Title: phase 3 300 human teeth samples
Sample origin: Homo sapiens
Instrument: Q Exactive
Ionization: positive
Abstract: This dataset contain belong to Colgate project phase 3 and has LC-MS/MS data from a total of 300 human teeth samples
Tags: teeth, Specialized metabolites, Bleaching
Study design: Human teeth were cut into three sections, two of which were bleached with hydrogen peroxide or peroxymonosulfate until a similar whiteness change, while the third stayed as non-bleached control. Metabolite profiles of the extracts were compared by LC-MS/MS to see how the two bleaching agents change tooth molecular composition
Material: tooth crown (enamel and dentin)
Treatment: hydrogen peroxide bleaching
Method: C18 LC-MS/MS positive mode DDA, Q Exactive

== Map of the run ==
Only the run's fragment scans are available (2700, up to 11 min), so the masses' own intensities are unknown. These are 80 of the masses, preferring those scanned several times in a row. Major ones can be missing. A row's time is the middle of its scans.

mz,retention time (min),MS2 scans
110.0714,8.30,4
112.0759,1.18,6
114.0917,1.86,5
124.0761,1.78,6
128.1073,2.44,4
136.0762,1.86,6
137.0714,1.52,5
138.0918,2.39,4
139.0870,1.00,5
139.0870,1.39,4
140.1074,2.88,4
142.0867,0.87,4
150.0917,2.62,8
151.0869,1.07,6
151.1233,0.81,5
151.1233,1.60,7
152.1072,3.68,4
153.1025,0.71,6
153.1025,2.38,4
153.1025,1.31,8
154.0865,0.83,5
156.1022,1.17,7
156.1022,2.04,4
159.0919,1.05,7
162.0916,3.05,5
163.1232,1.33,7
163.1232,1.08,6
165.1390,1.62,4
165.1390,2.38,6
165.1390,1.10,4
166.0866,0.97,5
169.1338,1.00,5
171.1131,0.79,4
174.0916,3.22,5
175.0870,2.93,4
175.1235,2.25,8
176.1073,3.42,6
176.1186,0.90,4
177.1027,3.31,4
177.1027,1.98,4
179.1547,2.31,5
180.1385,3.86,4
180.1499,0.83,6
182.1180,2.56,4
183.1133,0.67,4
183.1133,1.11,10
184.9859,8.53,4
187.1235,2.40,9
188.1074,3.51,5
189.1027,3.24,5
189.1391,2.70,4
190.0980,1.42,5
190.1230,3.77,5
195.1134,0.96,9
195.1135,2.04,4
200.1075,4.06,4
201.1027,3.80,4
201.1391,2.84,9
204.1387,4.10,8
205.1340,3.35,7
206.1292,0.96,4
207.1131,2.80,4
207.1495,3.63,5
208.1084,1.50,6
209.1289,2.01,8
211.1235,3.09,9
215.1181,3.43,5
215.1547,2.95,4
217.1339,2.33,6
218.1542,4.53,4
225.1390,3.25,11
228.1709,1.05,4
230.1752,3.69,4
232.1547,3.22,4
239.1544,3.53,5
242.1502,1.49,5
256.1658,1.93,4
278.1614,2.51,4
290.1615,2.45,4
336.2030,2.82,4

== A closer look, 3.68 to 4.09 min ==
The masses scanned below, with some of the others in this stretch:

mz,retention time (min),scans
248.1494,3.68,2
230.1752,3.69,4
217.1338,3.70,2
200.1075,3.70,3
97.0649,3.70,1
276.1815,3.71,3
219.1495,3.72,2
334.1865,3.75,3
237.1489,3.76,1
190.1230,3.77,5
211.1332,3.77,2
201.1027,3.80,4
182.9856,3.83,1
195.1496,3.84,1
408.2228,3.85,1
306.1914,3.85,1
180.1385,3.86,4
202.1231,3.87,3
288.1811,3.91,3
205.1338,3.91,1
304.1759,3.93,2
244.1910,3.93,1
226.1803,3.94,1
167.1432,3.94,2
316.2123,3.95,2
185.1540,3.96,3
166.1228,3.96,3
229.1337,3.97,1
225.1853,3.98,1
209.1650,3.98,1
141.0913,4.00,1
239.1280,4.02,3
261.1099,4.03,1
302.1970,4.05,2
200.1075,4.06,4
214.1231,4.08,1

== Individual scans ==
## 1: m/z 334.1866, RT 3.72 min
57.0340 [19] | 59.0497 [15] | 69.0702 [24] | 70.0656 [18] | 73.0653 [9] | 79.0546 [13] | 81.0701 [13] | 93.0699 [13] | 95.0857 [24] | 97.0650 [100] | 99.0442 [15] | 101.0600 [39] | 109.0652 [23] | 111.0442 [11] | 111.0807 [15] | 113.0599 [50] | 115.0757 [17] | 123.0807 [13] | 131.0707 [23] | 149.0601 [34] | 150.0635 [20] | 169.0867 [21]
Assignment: Ion C15H28NO7+, likely [M+NH4]+ of C15H24O7; structure open.
Candidates for C15H24O7 [M+NH4]+, with the chance of each:
CC1(C)OCC(C2OC(C)(C)OC2C2OC(C)(C)OC2=O)O1: 11%
other: 89%
Peaks:
m/z 57.0340 C3H5O+
m/z 59.0497 C3H7O+
m/z 69.0702 C5H9+
m/z 73.0653 C4H9O+
m/z 79.0546 C6H7+
m/z 81.0701 C6H9+
m/z 93.0699 C7H9+
m/z 95.0857 C7H11+
m/z 97.0650 C6H9O+
m/z 99.0442 C5H7O2+
m/z 101.0600 C5H9O2+
m/z 109.0652 C7H9O+
m/z 111.0442 C6H7O2+
m/z 111.0807 C7H11O+
m/z 113.0599 C6H9O2+
m/z 115.0757 C6H11O2+
m/z 123.0807 C8H11O+
m/z 131.0707 C6H11O3+
m/z 149.0601 C9H9O2+
m/z 169.0867 C9H13O3+

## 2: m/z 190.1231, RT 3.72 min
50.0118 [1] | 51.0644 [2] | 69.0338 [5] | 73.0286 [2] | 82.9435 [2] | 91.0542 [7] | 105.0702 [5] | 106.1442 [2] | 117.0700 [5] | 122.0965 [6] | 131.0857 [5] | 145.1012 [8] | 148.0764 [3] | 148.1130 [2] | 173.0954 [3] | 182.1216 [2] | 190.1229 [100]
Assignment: Ion C12H16NO+, likely [M+H]+ of C12H15NO; structure open.
Peaks:
m/z 69.0338 C4H5O+
m/z 91.0542 C7H7+
m/z 105.0702 C8H9+
m/z 117.0700 C9H9+
m/z 122.0965 C8H12N+
m/z 131.0857 C10H11+
m/z 145.1012 C11H13+
m/z 148.0764 C9H10NO+
m/z 148.1130 C10H14N+
m/z 190.1229 C12H16NO+ precursor

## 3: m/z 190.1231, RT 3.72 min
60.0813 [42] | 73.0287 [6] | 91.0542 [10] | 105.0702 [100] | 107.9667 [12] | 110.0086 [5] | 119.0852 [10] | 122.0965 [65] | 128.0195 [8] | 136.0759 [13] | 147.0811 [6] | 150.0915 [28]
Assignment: Ion C12H16NO+, likely [M+H]+ of C12H15NO; structure open.
Peaks:
m/z 60.0813 C3H10N+
m/z 91.0542 C7H7+
m/z 105.0702 C8H9+
m/z 119.0852 C9H11+
m/z 122.0965 C8H12N+
m/z 136.0759 C8H10NO+
m/z 147.0811 C10H11O+
m/z 150.0915 C9H12NO+

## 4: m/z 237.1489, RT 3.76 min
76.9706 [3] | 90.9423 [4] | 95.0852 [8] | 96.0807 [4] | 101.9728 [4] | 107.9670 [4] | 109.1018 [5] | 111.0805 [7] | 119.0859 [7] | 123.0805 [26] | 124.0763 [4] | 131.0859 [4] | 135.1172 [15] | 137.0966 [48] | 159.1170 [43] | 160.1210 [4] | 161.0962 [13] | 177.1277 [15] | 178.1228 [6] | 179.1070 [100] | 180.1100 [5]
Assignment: Ion C14H21O3+, likely [M+H]+ of C14H20O3; structure open.
Candidates for C14H20O3 [M+H]+, with the chance of each:
CC(=O)C=C(C)C12OOC(C=C1C)CC2(C)C: 47%
CC(=O)C=C(C)C12OC1(C)C1OC1CC2(C)C: 12%
4-[5-(4-oxopentan-2-yl)furan-2-yl]pentan-2-one, CC(=O)CC(C)c1ccc(C(C)CC(C)=O)o1: 10%
other: 31%
Peaks:
m/z 95.0852 C7H11+
m/z 109.1018 C8H13+
m/z 111.0805 C7H11O+
m/z 119.0859 C9H11+
m/z 123.0805 C8H11O+
m/z 131.0859 C10H11+
m/z 135.1172 C10H15+
m/z 137.0966 C9H13O+
m/z 159.1170 C12H15+
m/z 161.0962 C11H13O+
m/z 177.1277 C12H17O+
m/z 179.1070 C11H15O2+

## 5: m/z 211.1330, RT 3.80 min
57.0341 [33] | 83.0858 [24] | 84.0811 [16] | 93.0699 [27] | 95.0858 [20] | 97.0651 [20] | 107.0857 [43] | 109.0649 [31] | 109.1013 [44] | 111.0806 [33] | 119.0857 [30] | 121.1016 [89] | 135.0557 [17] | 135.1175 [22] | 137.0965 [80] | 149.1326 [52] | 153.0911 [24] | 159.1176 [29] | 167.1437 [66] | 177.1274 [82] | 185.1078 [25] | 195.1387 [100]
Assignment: Precursor loses CO2 to 167.1437. Low-mass fragments fit 167.1437 C11H19O+, 159.1176 C12H15+, 149.1326 C11H17+, 137.0965 C9H13O+, 135.1175 C10H15+, 121.1016 C9H13+, 119.0857 C9H11+, 111.0806 C7H11O+, 109.1013 C8H13+, 109.0649 C7H9O+, 107.0857 C8H11+, 97.0651 C6H9O+, 95.0858 C7H11+, 93.0699 C7H9+, 83.0858 C6H11+, 57.0341 C3H5O+. No confident formula. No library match.

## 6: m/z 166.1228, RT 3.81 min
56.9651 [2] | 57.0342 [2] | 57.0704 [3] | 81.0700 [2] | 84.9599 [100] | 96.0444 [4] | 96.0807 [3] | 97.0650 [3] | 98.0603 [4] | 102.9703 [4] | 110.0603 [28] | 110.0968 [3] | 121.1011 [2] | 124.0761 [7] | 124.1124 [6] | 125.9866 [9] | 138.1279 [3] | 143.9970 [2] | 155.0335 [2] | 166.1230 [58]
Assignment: Ion formula probably C10H16NO+. Much of the strong signal is not assigned to this ion.

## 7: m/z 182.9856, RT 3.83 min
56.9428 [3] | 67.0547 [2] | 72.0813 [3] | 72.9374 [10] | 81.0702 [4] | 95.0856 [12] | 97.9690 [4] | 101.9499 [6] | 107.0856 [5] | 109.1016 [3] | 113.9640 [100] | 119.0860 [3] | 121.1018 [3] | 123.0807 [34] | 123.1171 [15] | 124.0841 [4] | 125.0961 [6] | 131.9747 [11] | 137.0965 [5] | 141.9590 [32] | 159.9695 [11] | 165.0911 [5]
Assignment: Likely iron adduct ion: FeC5H7N2O2+.

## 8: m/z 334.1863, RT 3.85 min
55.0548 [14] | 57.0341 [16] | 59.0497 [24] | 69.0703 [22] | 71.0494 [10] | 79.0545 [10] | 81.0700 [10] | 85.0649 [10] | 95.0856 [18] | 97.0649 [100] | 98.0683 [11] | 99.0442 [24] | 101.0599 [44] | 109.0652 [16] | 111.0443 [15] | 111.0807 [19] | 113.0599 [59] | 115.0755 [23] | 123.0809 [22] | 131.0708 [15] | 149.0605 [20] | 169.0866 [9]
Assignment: Ion C15H28NO7+, likely [M+NH4]+ of C15H24O7; structure open.
Candidates for C15H24O7 [M+NH4]+, with the chance of each:
CC1(C)OCC(C2OC(C)(C)OC2C2OC(C)(C)OC2=O)O1: 11%
other: 89%
Peaks:
m/z 55.0548 C4H7+
m/z 57.0341 C3H5O+
m/z 59.0497 C3H7O+
m/z 69.0703 C5H9+
m/z 71.0494 C4H7O+
m/z 79.0545 C6H7+
m/z 81.0700 C6H9+
m/z 85.0649 C5H9O+
m/z 95.0856 C7H11+
m/z 97.0649 C6H9O+
m/z 99.0442 C5H7O2+
m/z 101.0599 C5H9O2+
m/z 109.0652 C7H9O+
m/z 111.0443 C6H7O2+
m/z 111.0807 C7H11O+
m/z 113.0599 C6H9O2+
m/z 115.0755 C6H11O2+
m/z 123.0809 C8H11O+
m/z 131.0708 C6H11O3+
m/z 149.0605 C9H9O2+
m/z 169.0866 C9H13O3+

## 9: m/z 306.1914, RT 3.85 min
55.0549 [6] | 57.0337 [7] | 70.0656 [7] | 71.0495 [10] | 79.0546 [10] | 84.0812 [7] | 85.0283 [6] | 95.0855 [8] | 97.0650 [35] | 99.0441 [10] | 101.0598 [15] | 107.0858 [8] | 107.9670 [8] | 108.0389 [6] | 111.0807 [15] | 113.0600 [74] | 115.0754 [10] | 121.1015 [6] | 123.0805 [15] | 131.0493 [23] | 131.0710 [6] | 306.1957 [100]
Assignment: Low-mass fragments fit 131.0710 C6H11O3+, 115.0754 C6H11O2+, 113.0600 C6H9O2+, 111.0807 C7H11O+, 101.0598 C5H9O2+, 99.0441 C5H7O2+, 97.0650 C6H9O+, 95.0855 C7H11+, 85.0283 C4H5O2+, 84.0812 C5H10N+, 79.0546 C6H7+, 71.0495 C4H7O+, 70.0656 C4H8N+, 57.0337 C3H5O+. No confident formula. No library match.

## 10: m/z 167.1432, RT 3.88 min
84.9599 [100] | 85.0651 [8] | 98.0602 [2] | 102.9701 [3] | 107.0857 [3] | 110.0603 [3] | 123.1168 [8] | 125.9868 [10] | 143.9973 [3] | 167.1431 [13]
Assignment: Composition C11H19O+; not identified further. Much of the strong signal is not assigned to this ion.

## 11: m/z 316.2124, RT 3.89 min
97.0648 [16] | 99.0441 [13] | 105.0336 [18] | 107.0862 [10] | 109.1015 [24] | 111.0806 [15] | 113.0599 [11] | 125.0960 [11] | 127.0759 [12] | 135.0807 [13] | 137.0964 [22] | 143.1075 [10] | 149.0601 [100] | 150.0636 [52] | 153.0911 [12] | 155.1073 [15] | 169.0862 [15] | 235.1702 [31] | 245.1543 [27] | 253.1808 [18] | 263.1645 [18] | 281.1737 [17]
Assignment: Ion formula probably C16H30NO5+.
Candidates for C16H26O5 [M+NH4]+, with the chance of each:
CCCCCC(=O)CCC1C(O)CC(=O)C1CCC(=O)O: 15%
13,14-dihydro-15-keto-tetranor Prostaglandin D2, CCCCCC(=O)CCC1C(=O)CC(O)C1CCC(=O)O: 4%
CCC(O)CCCC(O)C1CCC2=C(O1)C(O)CCC2=O: 3%
other: 78%
Peaks:
m/z 97.0648 C6H9O+
m/z 99.0441 C5H7O2+
m/z 105.0336 C7H5O+
m/z 107.0862 C8H11+
m/z 109.1015 C8H13+
m/z 111.0806 C7H11O+
m/z 113.0599 C6H9O2+
m/z 125.0960 C8H13O+
m/z 127.0759 C7H11O2+
m/z 135.0807 C9H11O+
m/z 137.0964 C9H13O+
m/z 143.1075 C8H15O2+
m/z 149.0601 C9H9O2+
m/z 153.0911 C9H13O2+
m/z 155.1073 C9H15O2+
m/z 169.0862 C9H13O3+
m/z 235.1702 C15H23O2+
m/z 245.1543 C16H21O2+
m/z 253.1808 C15H25O3+
m/z 263.1645 C16H23O3+

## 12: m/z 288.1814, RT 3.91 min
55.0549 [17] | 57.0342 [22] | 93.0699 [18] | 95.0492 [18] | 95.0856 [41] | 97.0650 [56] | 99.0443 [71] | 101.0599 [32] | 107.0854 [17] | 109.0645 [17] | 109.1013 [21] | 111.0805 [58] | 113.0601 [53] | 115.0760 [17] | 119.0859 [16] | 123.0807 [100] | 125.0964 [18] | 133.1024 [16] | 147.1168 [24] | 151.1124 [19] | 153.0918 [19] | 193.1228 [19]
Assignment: Ion C14H26NO5+, likely [M+NH4]+ of C14H22O5; structure open.
Peaks:
m/z 55.0549 C4H7+
m/z 57.0342 C3H5O+
m/z 93.0699 C7H9+
m/z 95.0492 C6H7O+
m/z 95.0856 C7H11+
m/z 97.0650 C6H9O+
m/z 99.0443 C5H7O2+
m/z 101.0599 C5H9O2+
m/z 107.0854 C8H11+
m/z 109.0645 C7H9O+
m/z 109.1013 C8H13+
m/z 111.0805 C7H11O+
m/z 113.0601 C6H9O2+
m/z 115.0760 C6H11O2+
m/z 119.0859 C9H11+
m/z 123.0807 C8H11O+
m/z 125.0964 C8H13O+
m/z 133.1024 C10H13+
m/z 147.1168 C11H15+
m/z 151.1124 C10H15O+
m/z 153.0918 C9H13O2+
m/z 193.1228 C12H17O2+

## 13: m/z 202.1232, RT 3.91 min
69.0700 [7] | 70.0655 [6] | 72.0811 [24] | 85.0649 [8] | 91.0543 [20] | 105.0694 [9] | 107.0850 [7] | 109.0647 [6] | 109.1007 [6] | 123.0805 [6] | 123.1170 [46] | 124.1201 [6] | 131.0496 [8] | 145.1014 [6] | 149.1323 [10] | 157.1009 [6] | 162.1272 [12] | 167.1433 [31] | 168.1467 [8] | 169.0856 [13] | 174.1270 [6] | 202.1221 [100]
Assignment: Ion formula probably C13H16NO+.
Peaks:
m/z 69.0700 C5H9+
m/z 70.0655 C4H8N+
m/z 72.0811 C4H10N+
m/z 85.0649 C5H9O+
m/z 91.0543 C7H7+
m/z 105.0694 C8H9+
m/z 107.0850 C8H11+
m/z 109.0647 C7H9O+
m/z 109.1007 C8H13+
m/z 123.0805 C8H11O+
m/z 131.0496 C9H7O+
m/z 145.1014 C11H13+
m/z 157.1009 C12H13+
m/z 202.1221 C13H16NO+ precursor

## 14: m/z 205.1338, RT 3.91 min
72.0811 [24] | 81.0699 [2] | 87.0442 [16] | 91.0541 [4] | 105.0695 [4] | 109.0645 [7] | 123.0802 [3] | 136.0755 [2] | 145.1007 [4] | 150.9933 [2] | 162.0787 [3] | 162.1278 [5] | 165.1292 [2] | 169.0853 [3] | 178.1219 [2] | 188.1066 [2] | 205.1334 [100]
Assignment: Ion C12H17N2O+, likely [M+H]+ of C12H16N2O; structure open.
Peaks:
m/z 72.0811 C4H10N+
m/z 81.0699 C6H9+
m/z 91.0541 C7H7+
m/z 105.0695 C8H9+
m/z 109.0645 C7H9O+
m/z 123.0802 C8H11O+
m/z 136.0755 C8H10NO+
m/z 145.1007 C11H13+
m/z 162.0787 C9H10N2O+•
m/z 162.1278 C11H16N+
m/z 188.1066 C12H14NO+
m/z 205.1334 C12H17N2O+ precursor

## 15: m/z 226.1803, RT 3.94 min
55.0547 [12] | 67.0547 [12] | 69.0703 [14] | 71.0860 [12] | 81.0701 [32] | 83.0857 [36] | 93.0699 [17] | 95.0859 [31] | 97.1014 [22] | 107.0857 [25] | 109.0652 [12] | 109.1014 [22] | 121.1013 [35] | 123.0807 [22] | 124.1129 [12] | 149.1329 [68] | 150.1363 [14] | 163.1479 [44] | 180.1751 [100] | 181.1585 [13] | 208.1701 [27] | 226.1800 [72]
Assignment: Ion C13H24NO2+, likely [M+H]+ of C13H23NO2; structure open.
Peaks:
m/z 55.0547 C4H7+
m/z 67.0547 C5H7+
m/z 69.0703 C5H9+
m/z 71.0860 C5H11+
m/z 81.0701 C6H9+
m/z 83.0857 C6H11+
m/z 93.0699 C7H9+
m/z 95.0859 C7H11+
m/z 97.1014 C7H13+
m/z 107.0857 C8H11+
m/z 109.0652 C7H9O+
m/z 109.1014 C8H13+
m/z 121.1013 C9H13+
m/z 123.0807 C8H11O+
m/z 124.1129 C8H14N+
m/z 149.1329 C11H17+
m/z 163.1479 C12H19+
m/z 180.1751 C12H22N+
m/z 181.1585 C12H21O+
m/z 208.1701 C13H22NO+
m/z 226.1800 C13H24NO2+ precursor

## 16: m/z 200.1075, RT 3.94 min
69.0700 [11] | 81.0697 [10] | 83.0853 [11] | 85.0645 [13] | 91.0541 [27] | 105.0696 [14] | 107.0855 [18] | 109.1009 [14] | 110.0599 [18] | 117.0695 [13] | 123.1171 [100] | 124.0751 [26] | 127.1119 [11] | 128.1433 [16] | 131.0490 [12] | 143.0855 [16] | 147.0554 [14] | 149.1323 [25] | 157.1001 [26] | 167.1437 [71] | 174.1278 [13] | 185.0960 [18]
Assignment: Composition C13H14NO+; not identified further. This scan alone may not settle the call. Much of the strong signal is not assigned to this ion.

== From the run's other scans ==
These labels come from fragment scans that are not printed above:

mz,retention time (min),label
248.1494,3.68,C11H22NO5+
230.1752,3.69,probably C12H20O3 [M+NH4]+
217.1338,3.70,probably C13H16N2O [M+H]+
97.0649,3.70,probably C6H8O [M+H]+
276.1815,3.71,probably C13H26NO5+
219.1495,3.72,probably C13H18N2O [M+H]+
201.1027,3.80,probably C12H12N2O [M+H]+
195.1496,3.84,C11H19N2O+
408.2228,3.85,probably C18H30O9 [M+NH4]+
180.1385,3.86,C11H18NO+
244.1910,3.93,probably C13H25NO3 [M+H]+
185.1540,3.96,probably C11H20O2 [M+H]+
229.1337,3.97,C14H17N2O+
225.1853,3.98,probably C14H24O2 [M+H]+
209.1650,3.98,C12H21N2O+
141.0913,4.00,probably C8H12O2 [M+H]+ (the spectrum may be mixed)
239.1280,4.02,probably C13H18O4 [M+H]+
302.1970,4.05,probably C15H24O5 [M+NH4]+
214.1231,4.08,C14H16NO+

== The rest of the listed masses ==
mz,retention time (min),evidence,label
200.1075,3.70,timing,probably [M+H-NH3]+ of the molecule that gives 217.1338 (C13H16N2O)
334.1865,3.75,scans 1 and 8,probably C15H24O7 [M+NH4]+
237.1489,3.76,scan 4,probably C14H20O3 [M+H]+
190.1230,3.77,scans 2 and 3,probably C12H15NO [M+H]+
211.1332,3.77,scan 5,no label
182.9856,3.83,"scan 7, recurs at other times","probably an iron adduct ion (perhaps background, or a peak's tail)"
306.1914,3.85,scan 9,no label
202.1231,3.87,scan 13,tentatively C13H16NO+
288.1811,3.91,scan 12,probably C14H22O5 [M+NH4]+
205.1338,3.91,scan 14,probably C12H16N2O [M+H]+
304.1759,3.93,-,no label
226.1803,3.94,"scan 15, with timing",probably [M+H-H2O]+ of the molecule that gives 244.1910 (C13H25NO3)
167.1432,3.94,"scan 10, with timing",probably [M+H-H2O]+ of the molecule that gives 185.1540 (C11H20O2)
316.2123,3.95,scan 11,tentatively C16H30NO5+
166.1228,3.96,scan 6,tentatively C10H16NO+ (the spectrum may be mixed)
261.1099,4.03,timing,probably [M+Na]+ of the molecule that gives 239.1280 (C13H18O4)
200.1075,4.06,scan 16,probably C13H14NO+ (the spectrum may be mixed)

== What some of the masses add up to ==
- At 3.70 min, 2 masses probably come from one molecule, C13H16N2O: 217.1338 [M+H]+ and 200.1075 [M+H-NH3]+.
- At 3.93 min, 2 masses probably come from one molecule, C13H25NO3: 244.1910 [M+H]+ and 226.1803 [M+H-H2O]+.
- At 3.96 min, 2 masses probably come from one molecule, C11H20O2: 185.1540 [M+H]+ and 167.1432 [M+H-H2O]+.
- At 4.02 min, 2 masses probably come from one molecule, C13H18O4: 239.1280 [M+H]+ and 261.1099 [M+Na]+.